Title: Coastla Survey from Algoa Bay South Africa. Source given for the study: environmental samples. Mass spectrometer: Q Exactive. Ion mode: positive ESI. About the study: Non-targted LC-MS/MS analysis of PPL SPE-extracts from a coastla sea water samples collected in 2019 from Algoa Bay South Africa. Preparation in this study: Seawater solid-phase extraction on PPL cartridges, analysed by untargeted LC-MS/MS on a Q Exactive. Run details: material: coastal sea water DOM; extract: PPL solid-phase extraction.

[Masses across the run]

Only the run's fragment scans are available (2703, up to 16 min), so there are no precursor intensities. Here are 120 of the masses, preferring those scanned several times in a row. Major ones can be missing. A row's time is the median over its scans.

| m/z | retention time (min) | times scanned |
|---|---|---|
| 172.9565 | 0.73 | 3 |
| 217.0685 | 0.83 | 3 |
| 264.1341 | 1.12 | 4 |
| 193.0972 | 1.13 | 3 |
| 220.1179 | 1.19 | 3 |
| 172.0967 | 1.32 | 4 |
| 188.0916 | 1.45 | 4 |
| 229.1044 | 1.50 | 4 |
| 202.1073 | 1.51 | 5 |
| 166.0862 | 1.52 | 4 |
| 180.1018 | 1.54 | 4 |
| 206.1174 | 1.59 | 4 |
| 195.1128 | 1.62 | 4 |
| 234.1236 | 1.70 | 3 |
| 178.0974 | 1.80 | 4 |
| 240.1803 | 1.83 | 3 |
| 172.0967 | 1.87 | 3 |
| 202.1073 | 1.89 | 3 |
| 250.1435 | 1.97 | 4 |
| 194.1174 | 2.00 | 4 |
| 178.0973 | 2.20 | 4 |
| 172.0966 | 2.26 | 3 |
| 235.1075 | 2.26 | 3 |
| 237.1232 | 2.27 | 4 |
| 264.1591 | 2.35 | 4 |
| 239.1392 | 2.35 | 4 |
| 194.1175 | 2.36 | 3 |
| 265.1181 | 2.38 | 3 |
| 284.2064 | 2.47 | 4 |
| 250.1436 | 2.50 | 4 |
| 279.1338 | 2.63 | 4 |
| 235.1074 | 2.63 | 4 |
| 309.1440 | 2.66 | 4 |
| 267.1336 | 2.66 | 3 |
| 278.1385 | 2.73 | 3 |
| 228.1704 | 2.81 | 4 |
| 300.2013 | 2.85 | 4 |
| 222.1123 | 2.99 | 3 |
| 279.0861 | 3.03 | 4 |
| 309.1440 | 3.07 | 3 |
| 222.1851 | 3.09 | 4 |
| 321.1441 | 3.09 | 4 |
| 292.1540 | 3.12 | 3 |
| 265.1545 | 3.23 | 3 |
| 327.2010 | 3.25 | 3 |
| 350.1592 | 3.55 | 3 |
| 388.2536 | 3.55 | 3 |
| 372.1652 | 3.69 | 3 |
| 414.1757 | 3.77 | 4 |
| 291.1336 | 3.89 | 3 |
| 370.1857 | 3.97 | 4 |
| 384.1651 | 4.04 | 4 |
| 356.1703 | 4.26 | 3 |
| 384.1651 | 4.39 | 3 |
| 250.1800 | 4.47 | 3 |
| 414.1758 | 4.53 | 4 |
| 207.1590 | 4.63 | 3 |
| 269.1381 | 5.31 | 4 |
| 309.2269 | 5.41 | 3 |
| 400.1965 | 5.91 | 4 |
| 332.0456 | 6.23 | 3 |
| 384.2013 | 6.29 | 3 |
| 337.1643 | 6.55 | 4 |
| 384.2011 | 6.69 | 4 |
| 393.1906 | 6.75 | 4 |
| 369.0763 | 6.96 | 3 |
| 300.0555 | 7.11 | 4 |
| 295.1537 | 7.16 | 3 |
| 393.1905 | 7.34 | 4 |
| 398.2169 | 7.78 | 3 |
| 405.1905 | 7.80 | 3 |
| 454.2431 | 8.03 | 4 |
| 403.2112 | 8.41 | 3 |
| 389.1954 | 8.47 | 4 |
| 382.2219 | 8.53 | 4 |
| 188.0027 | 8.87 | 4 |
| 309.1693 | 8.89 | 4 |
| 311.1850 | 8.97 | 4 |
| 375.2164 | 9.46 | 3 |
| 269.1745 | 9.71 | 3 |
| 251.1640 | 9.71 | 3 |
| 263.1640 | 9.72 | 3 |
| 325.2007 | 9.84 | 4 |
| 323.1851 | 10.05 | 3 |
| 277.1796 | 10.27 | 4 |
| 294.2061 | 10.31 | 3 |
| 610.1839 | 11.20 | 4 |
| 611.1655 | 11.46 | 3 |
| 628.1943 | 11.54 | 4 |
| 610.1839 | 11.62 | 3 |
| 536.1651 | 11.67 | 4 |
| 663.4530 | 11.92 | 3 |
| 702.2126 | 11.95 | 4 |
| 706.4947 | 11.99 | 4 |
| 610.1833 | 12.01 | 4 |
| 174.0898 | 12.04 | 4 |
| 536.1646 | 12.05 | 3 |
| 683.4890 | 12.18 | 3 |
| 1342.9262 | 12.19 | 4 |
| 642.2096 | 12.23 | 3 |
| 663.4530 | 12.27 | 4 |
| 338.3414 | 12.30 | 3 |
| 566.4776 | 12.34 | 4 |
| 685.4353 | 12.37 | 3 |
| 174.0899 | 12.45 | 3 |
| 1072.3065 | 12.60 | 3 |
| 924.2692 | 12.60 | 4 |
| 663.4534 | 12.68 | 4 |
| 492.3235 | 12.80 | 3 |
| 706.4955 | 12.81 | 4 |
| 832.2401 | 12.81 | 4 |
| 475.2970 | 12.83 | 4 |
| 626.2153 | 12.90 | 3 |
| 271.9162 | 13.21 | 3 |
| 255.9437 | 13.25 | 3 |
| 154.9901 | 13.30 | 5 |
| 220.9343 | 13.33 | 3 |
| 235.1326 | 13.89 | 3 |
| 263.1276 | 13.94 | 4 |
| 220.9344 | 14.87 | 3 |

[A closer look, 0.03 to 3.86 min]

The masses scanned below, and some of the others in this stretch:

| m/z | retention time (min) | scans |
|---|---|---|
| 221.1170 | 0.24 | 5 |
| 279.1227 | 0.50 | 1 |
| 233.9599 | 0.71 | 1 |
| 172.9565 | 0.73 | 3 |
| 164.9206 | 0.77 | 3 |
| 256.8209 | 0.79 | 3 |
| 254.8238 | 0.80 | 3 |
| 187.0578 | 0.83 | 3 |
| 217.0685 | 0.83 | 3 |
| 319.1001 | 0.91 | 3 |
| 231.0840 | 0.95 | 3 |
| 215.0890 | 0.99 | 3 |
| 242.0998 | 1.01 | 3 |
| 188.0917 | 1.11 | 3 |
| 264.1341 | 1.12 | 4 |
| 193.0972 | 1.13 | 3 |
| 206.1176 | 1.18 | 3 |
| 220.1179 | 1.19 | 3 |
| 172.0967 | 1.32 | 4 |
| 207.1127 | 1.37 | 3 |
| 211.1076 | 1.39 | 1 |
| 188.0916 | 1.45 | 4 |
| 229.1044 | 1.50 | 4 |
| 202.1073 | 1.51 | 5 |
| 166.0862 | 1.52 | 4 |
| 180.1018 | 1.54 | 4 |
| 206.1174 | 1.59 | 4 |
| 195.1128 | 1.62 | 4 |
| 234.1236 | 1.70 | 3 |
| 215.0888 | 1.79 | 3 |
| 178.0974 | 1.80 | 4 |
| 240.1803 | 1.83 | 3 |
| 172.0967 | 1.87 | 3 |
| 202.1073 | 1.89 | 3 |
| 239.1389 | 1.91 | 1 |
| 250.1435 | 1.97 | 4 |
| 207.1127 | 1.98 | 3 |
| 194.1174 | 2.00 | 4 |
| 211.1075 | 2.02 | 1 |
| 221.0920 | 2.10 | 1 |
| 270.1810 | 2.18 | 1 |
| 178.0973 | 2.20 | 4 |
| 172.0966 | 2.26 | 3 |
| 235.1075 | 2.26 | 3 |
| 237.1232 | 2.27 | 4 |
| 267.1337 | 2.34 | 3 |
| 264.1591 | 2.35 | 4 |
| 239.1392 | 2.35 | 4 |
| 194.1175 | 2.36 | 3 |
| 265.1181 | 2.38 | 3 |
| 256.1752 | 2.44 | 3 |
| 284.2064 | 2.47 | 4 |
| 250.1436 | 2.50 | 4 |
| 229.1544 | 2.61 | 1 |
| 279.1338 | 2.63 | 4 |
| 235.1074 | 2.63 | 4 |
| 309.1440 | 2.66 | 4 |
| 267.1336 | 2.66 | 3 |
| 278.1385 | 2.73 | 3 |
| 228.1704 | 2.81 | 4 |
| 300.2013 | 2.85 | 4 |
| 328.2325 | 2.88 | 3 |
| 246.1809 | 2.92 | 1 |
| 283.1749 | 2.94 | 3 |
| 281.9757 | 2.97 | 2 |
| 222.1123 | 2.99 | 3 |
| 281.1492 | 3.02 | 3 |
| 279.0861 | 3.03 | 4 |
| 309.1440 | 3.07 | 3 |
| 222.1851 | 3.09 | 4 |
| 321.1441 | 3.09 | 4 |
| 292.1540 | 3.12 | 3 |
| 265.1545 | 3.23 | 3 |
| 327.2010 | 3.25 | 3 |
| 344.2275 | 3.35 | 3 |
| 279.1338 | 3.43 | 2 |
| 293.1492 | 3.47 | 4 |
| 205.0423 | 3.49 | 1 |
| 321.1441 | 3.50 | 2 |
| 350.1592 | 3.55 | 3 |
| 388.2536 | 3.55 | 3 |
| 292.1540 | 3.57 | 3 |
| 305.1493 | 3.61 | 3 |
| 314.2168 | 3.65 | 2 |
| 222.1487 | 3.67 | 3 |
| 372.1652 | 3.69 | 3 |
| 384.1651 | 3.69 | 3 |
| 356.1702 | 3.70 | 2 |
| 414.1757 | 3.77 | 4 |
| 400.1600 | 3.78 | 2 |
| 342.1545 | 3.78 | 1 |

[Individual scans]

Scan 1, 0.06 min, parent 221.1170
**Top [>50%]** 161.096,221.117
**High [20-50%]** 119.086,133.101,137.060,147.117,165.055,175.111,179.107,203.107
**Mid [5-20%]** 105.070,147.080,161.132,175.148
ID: Level 3: related to the [M+H]+ ion of Eremofortin B, C=C(C)C1CC2(C)C(=CC1=O)C1OC1C(O)C2C, with -C2H4 (-28.0313 Da). Likely C13H16O3, observed as [M+H]+. The link is tentative.
Peak formulas, by exact mass:
105.070: C8H9+ loss of C5H8O3
119.086: C9H11+ loss of C4H6O3
137.060: C8H9O2+ loss of C5H8O
147.080: C10H11O+ loss of C3H6O2
147.117: C11H15+ loss of C2H2O3
165.055: C9H9O3+ loss of C4H8
175.111: C12H15O+ loss of CH2O2
179.107: C11H15O2+ loss of C2H2O
203.107: C13H15O2+ loss of H2O
221.117: C13H17O3+ precursor

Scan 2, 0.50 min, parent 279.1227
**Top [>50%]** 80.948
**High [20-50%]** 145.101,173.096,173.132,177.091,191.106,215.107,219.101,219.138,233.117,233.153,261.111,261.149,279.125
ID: Ion formula C15H19O5+; adduct and structure open.
Peak formulas, by exact mass:
173.132: C13H17+ loss of C2H2O5
177.091: C11H13O2+ loss of C4H6O3
191.106: C12H15O2+ loss of C3H4O3
215.107: C14H15O2+ loss of CH2O2 + H2O
219.101: C13H15O3+ loss of C2H4O2
233.117: C14H17O3+ loss of CH2O2
279.125: C15H19O5+ precursor

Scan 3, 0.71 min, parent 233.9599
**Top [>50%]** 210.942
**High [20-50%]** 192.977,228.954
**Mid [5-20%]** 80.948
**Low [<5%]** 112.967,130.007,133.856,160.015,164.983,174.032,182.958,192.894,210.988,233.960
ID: Likely inorganic or metal-containing ion.

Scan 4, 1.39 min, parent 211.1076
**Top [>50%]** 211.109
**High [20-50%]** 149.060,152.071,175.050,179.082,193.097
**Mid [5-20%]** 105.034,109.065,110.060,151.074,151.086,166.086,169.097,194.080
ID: Ion formula C10H15N2O3+; adduct and structure open.
Peak formulas, by exact mass:
105.034: C7H5O+ loss of C3H10N2O2
109.065: C7H9O+ loss of C3H6N2O2
110.060: C6H8NO+ loss of C4H7NO2
149.060: C9H9O2+ loss of CH6N2O
151.086: C8H11N2O+ loss of C2H4O2
152.071: C8H10NO2+ loss of C2H5NO
166.086: C9H12NO2+ loss of CH3NO
169.097: C8H13N2O2+ loss of C2H2O
179.082: C9H11N2O2+ loss of CH4O
193.097: C10H13N2O2+ loss of H2O
211.109: C10H15N2O3+ precursor

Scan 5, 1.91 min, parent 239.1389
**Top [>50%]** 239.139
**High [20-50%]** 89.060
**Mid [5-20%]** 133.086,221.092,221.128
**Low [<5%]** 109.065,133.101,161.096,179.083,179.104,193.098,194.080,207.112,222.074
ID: C12H19N2O3+; most likely C12H18N2O3 as [M+H]+. No structure assigned.
Peak formulas, by exact mass:
109.065: C7H9O+ loss of C5H10N2O2
193.098: C10H13N2O2+ loss of C2H6O
207.112: C11H15N2O2+ loss of CH4O
221.128: C12H17N2O2+ loss of H2O
239.139: C12H19N2O3+ precursor
Chance of each structure for C12H18N2O3 [M+H]+:
Secobarbital, C=CCC1(C(C)CCC)C(O)=NC(=O)N=C1O 16%
Flutimide, CC(C)C=C1N=C(CC(C)C)C(=O)N(O)C1=O 7%
none of these 77%

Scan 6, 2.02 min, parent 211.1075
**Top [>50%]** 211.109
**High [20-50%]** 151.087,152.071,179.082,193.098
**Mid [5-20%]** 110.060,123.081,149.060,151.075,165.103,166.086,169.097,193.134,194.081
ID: C10H15N2O3+; most likely C10H14N2O3 as [M+H]+. No structure assigned.
Peak formulas, by exact mass:
110.060: C6H8NO+ loss of C4H7NO2
149.060: C9H9O2+ loss of CH6N2O
151.075: C9H11O2+ loss of CH4N2O
151.087: C8H11N2O+ loss of C2H4O2
152.071: C8H10NO2+ loss of C2H5NO
165.103: C9H13N2O+ loss of CH2O2
166.086: C9H12NO2+ loss of CH3NO
169.097: C8H13N2O2+ loss of C2H2O
179.082: C9H11N2O2+ loss of CH4O
193.098: C10H13N2O2+ loss of H2O
194.081: C10H12NO3+ loss of NH3
211.109: C10H15N2O3+ precursor
Chance of each structure for C10H14N2O3 [M+H]+:
Aprobarbital, C=CCC1(C(C)C)C(=O)NC(=O)NC1=O 45%
COc1cc(CNNC(C)=O)ccc1O 5%
2-amino-N-[2-(3,4-dihydroxyphenyl)ethyl]acetamide, NCC(=O)NCCc1ccc(O)c(O)c1 4%
Crotarbital, CC=CCC1(CC)C(=O)NC(=O)NC1=O 4%
none of these 42%

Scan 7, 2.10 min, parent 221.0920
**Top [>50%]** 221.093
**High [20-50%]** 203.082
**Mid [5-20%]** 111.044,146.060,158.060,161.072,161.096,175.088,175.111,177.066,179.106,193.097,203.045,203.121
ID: Ion formula C11H13N2O3+; adduct and structure open.
Peak formulas, by exact mass:
111.044: C6H7O2+ loss of C5H6N2O
146.060: C9H8NO+ loss of C2H5NO2
158.060: C10H8NO+ loss of CH5NO2
161.072: C9H9N2O+ loss of C2H4O2
177.066: C9H9N2O2+ loss of C2H4O
193.097: C10H13N2O2+ loss of CO
203.082: C11H11N2O2+ loss of H2O
221.093: C11H13N2O3+ precursor

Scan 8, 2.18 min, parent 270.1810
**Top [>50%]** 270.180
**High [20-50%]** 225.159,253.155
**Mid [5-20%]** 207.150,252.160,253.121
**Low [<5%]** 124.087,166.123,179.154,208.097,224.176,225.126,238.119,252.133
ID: Ion formula C13H24N3O3+; adduct and structure open.
Peak formulas, by exact mass:
124.087: C6H10N3+ loss of C7H14O3
166.123: C10H16NO+ loss of C3H8N2O2
179.154: C11H19N2+ loss of C2H5NO3
207.150: C12H19N2O+ loss of CH5NO2
224.176: C12H22N3O+ loss of CH2O2
225.159: C12H21N2O2+ loss of CH3NO
253.155: C13H21N2O3+ loss of NH3
270.180: C13H24N3O3+ precursor

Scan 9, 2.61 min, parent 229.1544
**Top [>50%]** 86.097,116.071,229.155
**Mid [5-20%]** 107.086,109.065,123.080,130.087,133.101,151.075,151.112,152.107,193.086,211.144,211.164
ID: C11H21N2O3+; most likely C11H20N2O3 as [M+H]+. No structure assigned. Class: Carboxylic acids and derivatives.
Peak formulas, by exact mass:
86.097: C5H12N+ loss of C6H9NO3
107.086: C8H11+ loss of C3H10N2O3
109.065: C7H9O+ loss of C4H12N2O2
116.071: C5H10NO2+ loss of C6H11NO
130.087: C6H12NO2+ loss of C5H9NO
151.075: C9H11O2+
151.112: C10H15O+ loss of CH6N2O2
152.107: C9H14NO+ loss of C2H7NO2
211.144: C11H19N2O2+ loss of H2O
229.155: C11H21N2O3+ precursor

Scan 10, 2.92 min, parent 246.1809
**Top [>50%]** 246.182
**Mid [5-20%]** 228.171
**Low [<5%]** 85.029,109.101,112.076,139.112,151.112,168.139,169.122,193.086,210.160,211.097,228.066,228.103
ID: Tentative composition C11H24N3O3+. This ion alone may not settle the call.
Peak formulas, by exact mass:
85.029: C4H5O2+ loss of C7H19N3O
109.101: C8H13+ loss of C3H11N3O3
112.076: C6H10NO+ loss of C5H14N2O2
139.112: C9H15O+ loss of C2H9N3O2
151.112: C10H15O+
168.139: C10H18NO+ loss of CH6N2O2
169.122: C10H17O2+ loss of CH7N3O
210.160: C11H20N3O+ loss of 2 H2O
228.171: C11H22N3O2+ loss of H2O
246.182: C11H24N3O3+ precursor

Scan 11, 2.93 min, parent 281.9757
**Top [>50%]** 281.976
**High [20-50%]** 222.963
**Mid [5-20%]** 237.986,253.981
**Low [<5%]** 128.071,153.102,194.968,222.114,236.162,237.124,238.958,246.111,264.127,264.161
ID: C11H9BrNO3+; most likely C11H8BrNO3 as [M+H]+. No structure assigned.
Peak formulas, by exact mass:
194.968: C8H6BrN+•
222.963: C9H6BrNO+•
237.986: C10H9BrNO+ loss of CO2
238.958: C9H6BrNO2+•
253.981: C10H9BrNO2+ loss of CO
281.976: C11H9BrNO3+ precursor

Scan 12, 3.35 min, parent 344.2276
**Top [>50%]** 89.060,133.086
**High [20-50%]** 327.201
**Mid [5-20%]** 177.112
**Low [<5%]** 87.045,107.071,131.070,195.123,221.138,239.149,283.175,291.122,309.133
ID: heptaethylene glycol, OCCOCCOCCOCCOCCOCCOCCO; C14H30O8, [M+NH4]+. No standard was run. Class: Organooxygen compounds.
Peak formulas, by exact mass:
89.060: C4H9O2+ (*CCOCCO)
177.112: C8H17O4+ (*CCOCCOCCOCCO)
327.201: C14H31O8+ loss of NH3
Chance of each structure for C14H30O8 [M+NH4]+:
heptaethylene glycol, OCCOCCOCCOCCOCCOCCOCCO 96%
none of these 4%

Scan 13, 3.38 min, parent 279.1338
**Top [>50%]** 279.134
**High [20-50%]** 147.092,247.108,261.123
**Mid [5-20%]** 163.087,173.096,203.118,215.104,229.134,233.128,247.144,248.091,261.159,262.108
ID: Ion formula C14H19N2O4+; adduct and structure open.
Peak formulas, by exact mass:
147.092: C9H11N2+ loss of C5H8O4
163.087: C9H11N2O+ loss of C5H8O3
203.118: C12H15N2O+ loss of C2H4O3
233.128: C13H17N2O2+ loss of CH2O2
247.108: C13H15N2O3+ loss of CH4O
248.091: C13H14NO4+ loss of CH5N
261.123: C14H17N2O3+ loss of H2O
262.108: C14H16NO4+ loss of NH3
279.134: C14H19N2O4+ precursor

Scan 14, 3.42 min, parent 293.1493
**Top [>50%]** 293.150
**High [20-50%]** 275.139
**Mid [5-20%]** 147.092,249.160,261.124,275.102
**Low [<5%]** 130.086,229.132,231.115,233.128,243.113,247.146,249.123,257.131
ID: Ion formula C15H21N2O4+; adduct and structure open.
Peak formulas, by exact mass:
130.086: C6H12NO2+ loss of C9H9NO2
147.092: C9H11N2+ loss of C6H10O4
233.128: C13H17N2O2+ loss of C2H4O2
243.113: C14H15N2O2+
249.123: C13H17N2O3+ loss of C2H4O
249.160: C14H21N2O2+ loss of CO2
261.124: C14H17N2O3+ loss of CH4O
275.139: C15H19N2O3+ loss of H2O
293.150: C15H21N2O4+ precursor

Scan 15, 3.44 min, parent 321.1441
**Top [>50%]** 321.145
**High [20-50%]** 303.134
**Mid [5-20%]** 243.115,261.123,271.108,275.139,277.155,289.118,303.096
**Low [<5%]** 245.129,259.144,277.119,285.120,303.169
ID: Ion formula C16H21N2O5+; adduct and structure open.
Peak formulas, by exact mass:
245.129: C14H17N2O2+ loss of C2H4O3
259.144: C15H19N2O2+ loss of CH2O3
261.123: C14H17N2O3+ loss of C2H4O2
271.108: C15H15N2O3+
275.139: C15H19N2O3+ loss of CH2O2
277.119: C14H17N2O4+ loss of C2H4O
277.155: C15H21N2O3+ loss of CO2
289.118: C15H17N2O4+ loss of CH4O
303.134: C16H19N2O4+ loss of H2O
321.145: C16H21N2O5+ precursor
Chance of each structure for C16H22N2O6 [M+H-H2O]+:
Pyriferine b, C=C1CCC(OC)C(=O)C1=C(O)C1(C)NC(=O)CCC(N)C(=O)O1 18%
none of these 82%

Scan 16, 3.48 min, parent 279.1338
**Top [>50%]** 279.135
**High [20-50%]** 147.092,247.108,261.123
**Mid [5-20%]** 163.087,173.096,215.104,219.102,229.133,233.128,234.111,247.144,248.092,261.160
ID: Ion formula C14H19N2O4+; adduct and structure open.
Peak formulas, by exact mass:
147.092: C9H11N2+ loss of C5H8O4
163.087: C9H11N2O+ loss of C5H8O3
219.102: C13H15O3+ loss of CH4N2O
233.128: C13H17N2O2+ loss of CH2O2
247.108: C13H15N2O3+ loss of CH4O
248.092: C13H14NO4+ loss of CH5N
261.123: C14H17N2O3+ loss of H2O
279.135: C14H19N2O4+ precursor

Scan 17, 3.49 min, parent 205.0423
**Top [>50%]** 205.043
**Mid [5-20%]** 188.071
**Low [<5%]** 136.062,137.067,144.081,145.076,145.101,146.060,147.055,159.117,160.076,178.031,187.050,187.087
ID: Precursor loses HCN to 178.031. Low-mass fragments fit 145.076 C9H9N2+. No confident formula. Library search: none.

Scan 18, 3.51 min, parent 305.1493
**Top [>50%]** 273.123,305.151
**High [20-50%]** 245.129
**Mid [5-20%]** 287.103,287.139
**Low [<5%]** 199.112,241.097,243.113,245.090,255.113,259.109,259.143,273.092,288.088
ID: Ion formula C16H21N2O4+; adduct and structure open.
Peak formulas, by exact mass:
241.097: C14H13N2O2+
245.129: C14H17N2O2+ loss of C2H4O2
255.113: C15H15N2O2+
259.143: C15H19N2O2+ loss of CH2O2
273.123: C15H17N2O3+ loss of CH4O
287.139: C16H19N2O3+ loss of H2O
305.151: C16H21N2O4+ precursor

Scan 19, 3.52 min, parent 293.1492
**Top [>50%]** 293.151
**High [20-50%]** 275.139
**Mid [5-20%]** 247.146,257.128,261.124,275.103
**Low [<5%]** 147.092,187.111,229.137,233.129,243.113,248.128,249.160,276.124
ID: Ion formula C15H21N2O4+; adduct and structure open.
Peak formulas, by exact mass:
147.092: C9H11N2+ loss of C6H10O4
187.111: C13H15O+ loss of C2H6N2O3
233.129: C13H17N2O2+ loss of C2H4O2
243.113: C14H15N2O2+
248.128: C14H18NO3+ loss of CH3NO
249.160: C14H21N2O2+ loss of CO2
257.128: C15H17N2O2+ loss of 2 H2O
261.124: C14H17N2O3+ loss of CH4O
275.139: C15H19N2O3+ loss of H2O
293.151: C15H21N2O4+ precursor

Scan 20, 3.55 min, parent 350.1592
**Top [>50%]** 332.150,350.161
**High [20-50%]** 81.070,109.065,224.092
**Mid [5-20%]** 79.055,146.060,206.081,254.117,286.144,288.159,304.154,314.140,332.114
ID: Ion formula C18H24NO6+; adduct and structure open.
Peak formulas, by exact mass:
79.055: C6H7+
81.070: C6H9+
109.065: C7H9O+
146.060: C9H8NO+
206.081: C11H12NO3+ loss of C7H12O3
224.092: C11H14NO4+ loss of C7H10O2
254.117: C16H16NO2+
286.144: C17H20NO3+ loss of CH2O2 + H2O
288.159: C17H22NO3+ loss of CH2O3
304.154: C17H22NO4+ loss of CH2O2
314.140: C18H20NO4+ loss of 2 H2O
332.150: C18H22NO5+ loss of H2O
350.161: C18H24NO6+ precursor

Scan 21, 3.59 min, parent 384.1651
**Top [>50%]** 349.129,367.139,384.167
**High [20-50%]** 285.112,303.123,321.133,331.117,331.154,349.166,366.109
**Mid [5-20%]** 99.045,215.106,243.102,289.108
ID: Ion formula C18H26NO8+; adduct and structure open.
Peak formulas, by exact mass:
99.045: C5H7O2+
215.106: C14H15O2+ loss of C4H11NO6
243.102: C15H15O3+
285.112: C17H17O4+
289.108: C16H17O5+
303.123: C17H19O5+
321.133: C17H21O6+ loss of CH5NO2
331.117: C18H19O6+ loss of 2 H2O + NH3
349.129: C18H21O7+ loss of H2O + NH3
367.139: C18H23O8+ loss of NH3
384.167: C18H26NO8+ precursor

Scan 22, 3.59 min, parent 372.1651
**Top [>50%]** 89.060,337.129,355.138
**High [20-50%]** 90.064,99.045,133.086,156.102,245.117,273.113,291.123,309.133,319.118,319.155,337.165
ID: Ion formula C17H26NO8+; adduct and structure open.
Peak formulas, by exact mass:
89.060: C4H9O2+
99.045: C5H7O2+
156.102: C8H14NO2+
245.117: C15H17O3+
273.113: C16H17O4+
291.123: C16H19O5+
309.133: C16H21O6+ loss of CH5NO2
319.118: C17H19O6+ loss of 2 H2O + NH3
337.129: C17H21O7+ loss of H2O + NH3

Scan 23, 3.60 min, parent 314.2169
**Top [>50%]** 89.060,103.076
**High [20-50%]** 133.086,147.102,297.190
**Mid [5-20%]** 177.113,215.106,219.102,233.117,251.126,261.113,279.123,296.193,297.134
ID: C13H32NO7+; most likely C13H28O7 as [M+NH4]+. No structure assigned.
Peak formulas, by exact mass:
89.060: C4H9O2+
103.076: C5H11O2+
147.102: C7H15O3+
297.190: C13H29O7+ loss of NH3
Chance of each structure for C13H28O7 [M+NH4]+:
hexaethylene glycol monomethyl ether, COCCOCCOCCOCCOCCOCCO 46%
none of these 54%

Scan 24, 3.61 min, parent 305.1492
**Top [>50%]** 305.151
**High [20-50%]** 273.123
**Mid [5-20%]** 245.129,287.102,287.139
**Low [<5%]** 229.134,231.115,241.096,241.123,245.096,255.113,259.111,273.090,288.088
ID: Ion formula C16H21N2O4+; adduct and structure open.
Peak formulas, by exact mass:
229.134: C14H17N2O+ loss of C2H4O3
245.129: C14H17N2O2+ loss of C2H4O2
255.113: C15H15N2O2+
273.123: C15H17N2O3+ loss of CH4O
287.139: C16H19N2O3+ loss of H2O
305.151: C16H21N2O4+ precursor

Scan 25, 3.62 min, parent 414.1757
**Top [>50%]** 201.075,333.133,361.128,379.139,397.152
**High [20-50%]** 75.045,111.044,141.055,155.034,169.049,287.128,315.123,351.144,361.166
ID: C19H28NO9+; most likely C19H24O9 as [M+NH4]+. No structure assigned.
Peak formulas, by exact mass:
75.045: C3H7O2+
111.044: C6H7O2+
141.055: C7H9O3+
155.034: C7H7O4+
169.049: C8H9O4+
201.075: C9H13O5+
287.128: C17H19O4+
315.123: C18H19O5+
333.133: C18H21O6+
351.144: C18H23O7+ loss of CH5NO2
361.128: C19H21O7+ loss of 2 H2O + NH3
379.139: C19H23O8+ loss of H2O + NH3

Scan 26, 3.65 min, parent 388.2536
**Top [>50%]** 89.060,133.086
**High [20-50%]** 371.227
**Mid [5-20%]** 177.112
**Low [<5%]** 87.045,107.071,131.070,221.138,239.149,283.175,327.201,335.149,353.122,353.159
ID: Octaethylene glycol, OCCOCCOCCOCCOCCOCCOCCOCCO; C16H34O9, [M+NH4]+. No standard was run. Class: Organooxygen compounds.
Peak formulas, by exact mass:
89.060: C4H9O2+ (*CCOCCO)
177.112: C8H17O4+ (*CCOCCOCCOCCO)
371.227: C16H35O9+ loss of NH3
Chance of each structure for C16H34O9 [M+NH4]+:
Octaethylene glycol, OCCOCCOCCOCCOCCOCCOCCOCCO 91%
none of these 9%

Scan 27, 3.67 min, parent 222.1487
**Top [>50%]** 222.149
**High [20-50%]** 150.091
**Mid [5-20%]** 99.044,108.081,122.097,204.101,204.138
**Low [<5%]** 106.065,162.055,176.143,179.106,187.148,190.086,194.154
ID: Ion formula C13H20NO2+; adduct and structure open.
Peak formulas, by exact mass:
99.044: C5H7O2+ loss of C8H13N
106.065: C7H8N+ loss of C6H12O2
108.081: C7H10N+ loss of C6H10O2
122.097: C8H12N+ loss of C5H8O2
150.091: C9H12NO+ loss of C4H8O
176.143: C12H18N+ loss of CH2O2
179.106: C11H15O2+ loss of C2H5N
194.154: C12H20NO+ loss of CO
204.138: C13H18NO+ loss of H2O
222.149: C13H20NO2+ precursor

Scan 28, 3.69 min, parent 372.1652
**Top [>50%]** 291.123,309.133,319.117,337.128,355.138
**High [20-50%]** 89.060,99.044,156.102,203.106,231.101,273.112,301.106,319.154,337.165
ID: Ion formula C17H26NO8+; adduct and structure open.
Peak formulas, by exact mass:
89.060: C4H9O2+
99.044: C5H7O2+
156.102: C8H14NO2+
203.106: C13H15O2+ loss of C4H11NO6
231.101: C14H15O3+
273.112: C16H17O4+
291.123: C16H19O5+
309.133: C16H21O6+ loss of CH5NO2
319.117: C17H19O6+ loss of 2 H2O + NH3
337.128: C17H21O7+ loss of H2O + NH3
355.138: C17H23O8+ loss of NH3

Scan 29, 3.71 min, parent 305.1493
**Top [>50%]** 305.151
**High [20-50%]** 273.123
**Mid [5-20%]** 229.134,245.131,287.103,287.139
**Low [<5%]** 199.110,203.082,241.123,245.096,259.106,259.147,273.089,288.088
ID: Ion formula C16H21N2O4+; adduct and structure open.
Peak formulas, by exact mass:
203.082: C11H11N2O2+ loss of C5H10O2
229.134: C14H17N2O+ loss of C2H4O3
273.123: C15H17N2O3+ loss of CH4O
287.139: C16H19N2O3+ loss of H2O
305.151: C16H21N2O4+ precursor

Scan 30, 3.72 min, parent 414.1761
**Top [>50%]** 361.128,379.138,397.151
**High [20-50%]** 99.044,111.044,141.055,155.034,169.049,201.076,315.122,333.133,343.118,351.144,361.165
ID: C19H28NO9+; most likely C19H24O9 as [M+NH4]+. No structure assigned.
Peak formulas, by exact mass:
99.044: C5H7O2+
111.044: C6H7O2+
141.055: C7H9O3+
155.034: C7H7O4+
169.049: C8H9O4+
201.076: C9H13O5+
315.122: C18H19O5+
333.133: C18H21O6+
343.118: C19H19O6+
351.144: C18H23O7+ loss of CH5NO2
361.128: C19H21O7+ loss of 2 H2O + NH3
379.138: C19H23O8+ loss of H2O + NH3

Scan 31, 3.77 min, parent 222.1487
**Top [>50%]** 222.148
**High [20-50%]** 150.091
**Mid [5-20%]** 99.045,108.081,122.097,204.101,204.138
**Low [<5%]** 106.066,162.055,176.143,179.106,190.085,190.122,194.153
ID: Ion formula C13H20NO2+; adduct and structure open.
Peak formulas, by exact mass:
99.045: C5H7O2+ loss of C8H13N
106.066: C7H8N+ loss of C6H12O2
108.081: C7H10N+ loss of C6H10O2
122.097: C8H12N+ loss of C5H8O2
150.091: C9H12NO+ loss of C4H8O
176.143: C12H18N+ loss of CH2O2
179.106: C11H15O2+ loss of C2H5N
190.122: C12H16NO+ loss of CH4O
194.153: C12H20NO+ loss of CO
204.138: C13H18NO+ loss of H2O
222.148: C13H20NO2+ precursor

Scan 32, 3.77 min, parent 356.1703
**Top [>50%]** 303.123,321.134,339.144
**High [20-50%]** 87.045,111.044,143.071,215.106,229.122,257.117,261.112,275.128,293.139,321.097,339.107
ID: C17H26NO7+; most likely C17H22O7 as [M+NH4]+. No structure assigned.
Peak formulas, by exact mass:
87.045: C4H7O2+
111.044: C6H7O2+
143.071: C7H11O3+
215.106: C14H15O2+
229.122: C15H17O2+
257.117: C16H17O3+
261.112: C15H17O4+
275.128: C16H19O4+
293.139: C16H21O5+ loss of CH5NO2
303.123: C17H19O5+ loss of 2 H2O + NH3
321.134: C17H21O6+ loss of H2O + NH3
339.144: C17H23O7+ loss of NH3

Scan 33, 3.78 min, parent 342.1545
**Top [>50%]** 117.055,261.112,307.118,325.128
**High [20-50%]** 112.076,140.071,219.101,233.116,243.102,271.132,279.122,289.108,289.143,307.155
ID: Ion formula C16H24NO7+; adduct and structure open.
Peak formulas, by exact mass:
117.055: C5H9O3+
219.101: C13H15O3+ loss of C3H9NO4
243.102: C15H15O3+
261.112: C15H17O4+
279.122: C15H19O5+ loss of CH5NO2
289.108: C16H17O5+ loss of 2 H2O + NH3
307.118: C16H19O6+ loss of H2O + NH3
325.128: C16H21O7+ loss of NH3

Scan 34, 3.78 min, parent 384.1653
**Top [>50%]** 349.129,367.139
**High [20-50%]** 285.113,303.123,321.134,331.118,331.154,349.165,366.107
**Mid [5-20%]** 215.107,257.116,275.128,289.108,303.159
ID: C18H26NO8+; most likely C18H22O8 as [M+NH4]+. No structure assigned.
Peak formulas, by exact mass:
215.107: C14H15O2+ loss of C4H11NO6
275.128: C16H19O4+ loss of C2H7NO4
285.113: C17H17O4+
289.108: C16H17O5+
303.123: C17H19O5+
321.134: C17H21O6+ loss of CH5NO2
331.118: C18H19O6+ loss of 2 H2O + NH3
349.129: C18H21O7+ loss of H2O + NH3
367.139: C18H23O8+ loss of NH3

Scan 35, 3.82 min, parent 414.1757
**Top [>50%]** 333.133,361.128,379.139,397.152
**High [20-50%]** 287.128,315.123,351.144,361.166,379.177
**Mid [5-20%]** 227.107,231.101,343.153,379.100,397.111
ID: C19H28NO9+; most likely C19H24O9 as [M+NH4]+. No structure assigned.
Peak formulas, by exact mass:
227.107: C15H15O2+
287.128: C17H19O4+
315.123: C18H19O5+
333.133: C18H21O6+
351.144: C18H23O7+ loss of CH5NO2
361.128: C19H21O7+ loss of 2 H2O + NH3
379.139: C19H23O8+ loss of H2O + NH3

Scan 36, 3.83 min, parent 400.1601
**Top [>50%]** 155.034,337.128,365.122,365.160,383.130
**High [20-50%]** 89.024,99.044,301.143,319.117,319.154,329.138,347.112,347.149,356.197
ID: C18H26NO9+; most likely C18H22O9 as [M+NH4]+. No structure assigned.
Peak formulas, by exact mass:
89.024: C3H5O3+
99.044: C5H7O2+
155.034: C7H7O4+
319.117: C17H19O6+
337.128: C17H21O7+ loss of CH5NO2
347.112: C18H19O7+ loss of 2 H2O + NH3
365.122: C18H21O8+ loss of H2O + NH3

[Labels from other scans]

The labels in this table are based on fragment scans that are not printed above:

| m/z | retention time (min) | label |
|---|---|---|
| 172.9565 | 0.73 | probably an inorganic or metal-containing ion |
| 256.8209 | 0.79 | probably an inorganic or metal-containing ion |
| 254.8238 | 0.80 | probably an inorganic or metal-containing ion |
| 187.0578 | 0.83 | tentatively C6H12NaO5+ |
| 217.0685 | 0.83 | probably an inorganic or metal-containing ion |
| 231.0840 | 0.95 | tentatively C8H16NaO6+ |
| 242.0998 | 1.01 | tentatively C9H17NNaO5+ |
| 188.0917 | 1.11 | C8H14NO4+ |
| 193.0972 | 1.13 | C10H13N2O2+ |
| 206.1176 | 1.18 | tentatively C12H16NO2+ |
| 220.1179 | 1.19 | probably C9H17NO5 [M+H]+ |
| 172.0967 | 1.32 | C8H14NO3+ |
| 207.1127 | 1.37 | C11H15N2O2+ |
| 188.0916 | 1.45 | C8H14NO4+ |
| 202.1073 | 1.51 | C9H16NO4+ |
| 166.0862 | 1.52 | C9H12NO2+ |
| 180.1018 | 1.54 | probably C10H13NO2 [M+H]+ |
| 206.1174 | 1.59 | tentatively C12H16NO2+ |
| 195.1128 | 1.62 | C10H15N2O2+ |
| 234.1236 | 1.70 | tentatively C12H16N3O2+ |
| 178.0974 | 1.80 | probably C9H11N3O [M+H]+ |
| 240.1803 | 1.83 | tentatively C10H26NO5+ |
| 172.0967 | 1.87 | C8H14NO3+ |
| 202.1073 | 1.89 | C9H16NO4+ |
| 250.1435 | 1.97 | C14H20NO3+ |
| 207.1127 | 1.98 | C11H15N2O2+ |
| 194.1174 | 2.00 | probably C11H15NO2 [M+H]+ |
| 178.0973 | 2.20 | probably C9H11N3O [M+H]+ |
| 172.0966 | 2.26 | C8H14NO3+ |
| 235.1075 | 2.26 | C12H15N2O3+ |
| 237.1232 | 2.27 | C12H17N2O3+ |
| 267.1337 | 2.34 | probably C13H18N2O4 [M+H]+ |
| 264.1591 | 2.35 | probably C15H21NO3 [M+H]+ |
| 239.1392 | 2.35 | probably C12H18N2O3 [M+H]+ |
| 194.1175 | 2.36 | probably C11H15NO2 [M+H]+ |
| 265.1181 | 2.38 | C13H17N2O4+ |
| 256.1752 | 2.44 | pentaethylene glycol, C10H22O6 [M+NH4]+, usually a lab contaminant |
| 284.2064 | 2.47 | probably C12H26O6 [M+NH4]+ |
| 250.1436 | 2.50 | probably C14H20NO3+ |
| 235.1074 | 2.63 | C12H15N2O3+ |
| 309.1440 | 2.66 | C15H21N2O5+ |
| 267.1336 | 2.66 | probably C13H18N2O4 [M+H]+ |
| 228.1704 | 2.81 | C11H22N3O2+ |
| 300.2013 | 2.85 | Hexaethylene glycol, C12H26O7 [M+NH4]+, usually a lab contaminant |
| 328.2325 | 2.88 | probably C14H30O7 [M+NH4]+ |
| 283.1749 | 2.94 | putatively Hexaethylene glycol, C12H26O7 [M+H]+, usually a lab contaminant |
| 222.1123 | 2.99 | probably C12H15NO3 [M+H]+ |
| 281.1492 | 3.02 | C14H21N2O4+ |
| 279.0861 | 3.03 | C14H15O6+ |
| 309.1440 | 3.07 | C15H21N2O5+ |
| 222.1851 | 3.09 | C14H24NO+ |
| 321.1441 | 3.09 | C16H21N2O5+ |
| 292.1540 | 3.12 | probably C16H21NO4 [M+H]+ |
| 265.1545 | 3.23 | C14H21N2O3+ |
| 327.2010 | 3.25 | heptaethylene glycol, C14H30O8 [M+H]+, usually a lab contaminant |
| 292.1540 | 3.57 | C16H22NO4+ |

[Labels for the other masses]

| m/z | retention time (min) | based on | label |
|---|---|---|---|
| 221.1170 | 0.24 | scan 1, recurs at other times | probably C13H16O3 [M+H]+ (perhaps background, or a peak's tail) |
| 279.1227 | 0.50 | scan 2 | C15H19O5+ |
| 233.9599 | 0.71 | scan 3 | probably an inorganic or metal-containing ion |
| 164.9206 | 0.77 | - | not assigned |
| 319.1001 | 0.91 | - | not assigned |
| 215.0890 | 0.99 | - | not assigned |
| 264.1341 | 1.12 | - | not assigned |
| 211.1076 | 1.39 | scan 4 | C10H15N2O3+ |
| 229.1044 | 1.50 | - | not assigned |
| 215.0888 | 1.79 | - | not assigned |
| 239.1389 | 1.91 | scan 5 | probably C12H18N2O3 [M+H]+ |
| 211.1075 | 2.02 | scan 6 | probably C10H14N2O3 [M+H]+ |
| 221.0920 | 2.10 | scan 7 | C11H13N2O3+ |
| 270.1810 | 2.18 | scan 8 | C13H24N3O3+ |
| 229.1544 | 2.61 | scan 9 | probably C11H20N2O3 [M+H]+ |
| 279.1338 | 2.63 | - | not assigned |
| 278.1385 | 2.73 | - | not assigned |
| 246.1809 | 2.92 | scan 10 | tentatively C11H24N3O3+ |
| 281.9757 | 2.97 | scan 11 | probably C11H8BrNO3 [M+H]+ |
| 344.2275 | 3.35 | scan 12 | heptaethylene glycol, C14H30O8 [M+NH4]+, usually a lab contaminant |
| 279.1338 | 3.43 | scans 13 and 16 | C14H19N2O4+ |
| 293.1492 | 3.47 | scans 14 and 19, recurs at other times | C15H21N2O4+ (perhaps background, or a peak's tail) |
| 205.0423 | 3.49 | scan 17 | not assigned |
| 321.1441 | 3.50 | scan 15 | C16H21N2O5+ |
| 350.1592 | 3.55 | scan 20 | C18H24NO6+ |
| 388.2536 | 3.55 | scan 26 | Octaethylene glycol, C16H34O9 [M+NH4]+, usually a lab contaminant |
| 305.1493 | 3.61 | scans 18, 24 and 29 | C16H21N2O4+ |
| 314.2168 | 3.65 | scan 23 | probably C13H28O7 [M+NH4]+ |
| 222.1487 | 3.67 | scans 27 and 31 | C13H20NO2+ |
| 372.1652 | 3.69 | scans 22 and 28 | C17H26NO8+ |
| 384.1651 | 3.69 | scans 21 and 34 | probably C18H22O8 [M+NH4]+ |
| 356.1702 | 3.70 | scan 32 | probably C17H22O7 [M+NH4]+ |
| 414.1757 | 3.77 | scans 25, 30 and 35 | probably C19H24O9 [M+NH4]+ |
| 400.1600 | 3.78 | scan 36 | probably C18H22O9 [M+NH4]+ |
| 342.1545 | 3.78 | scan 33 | C16H24NO7+ |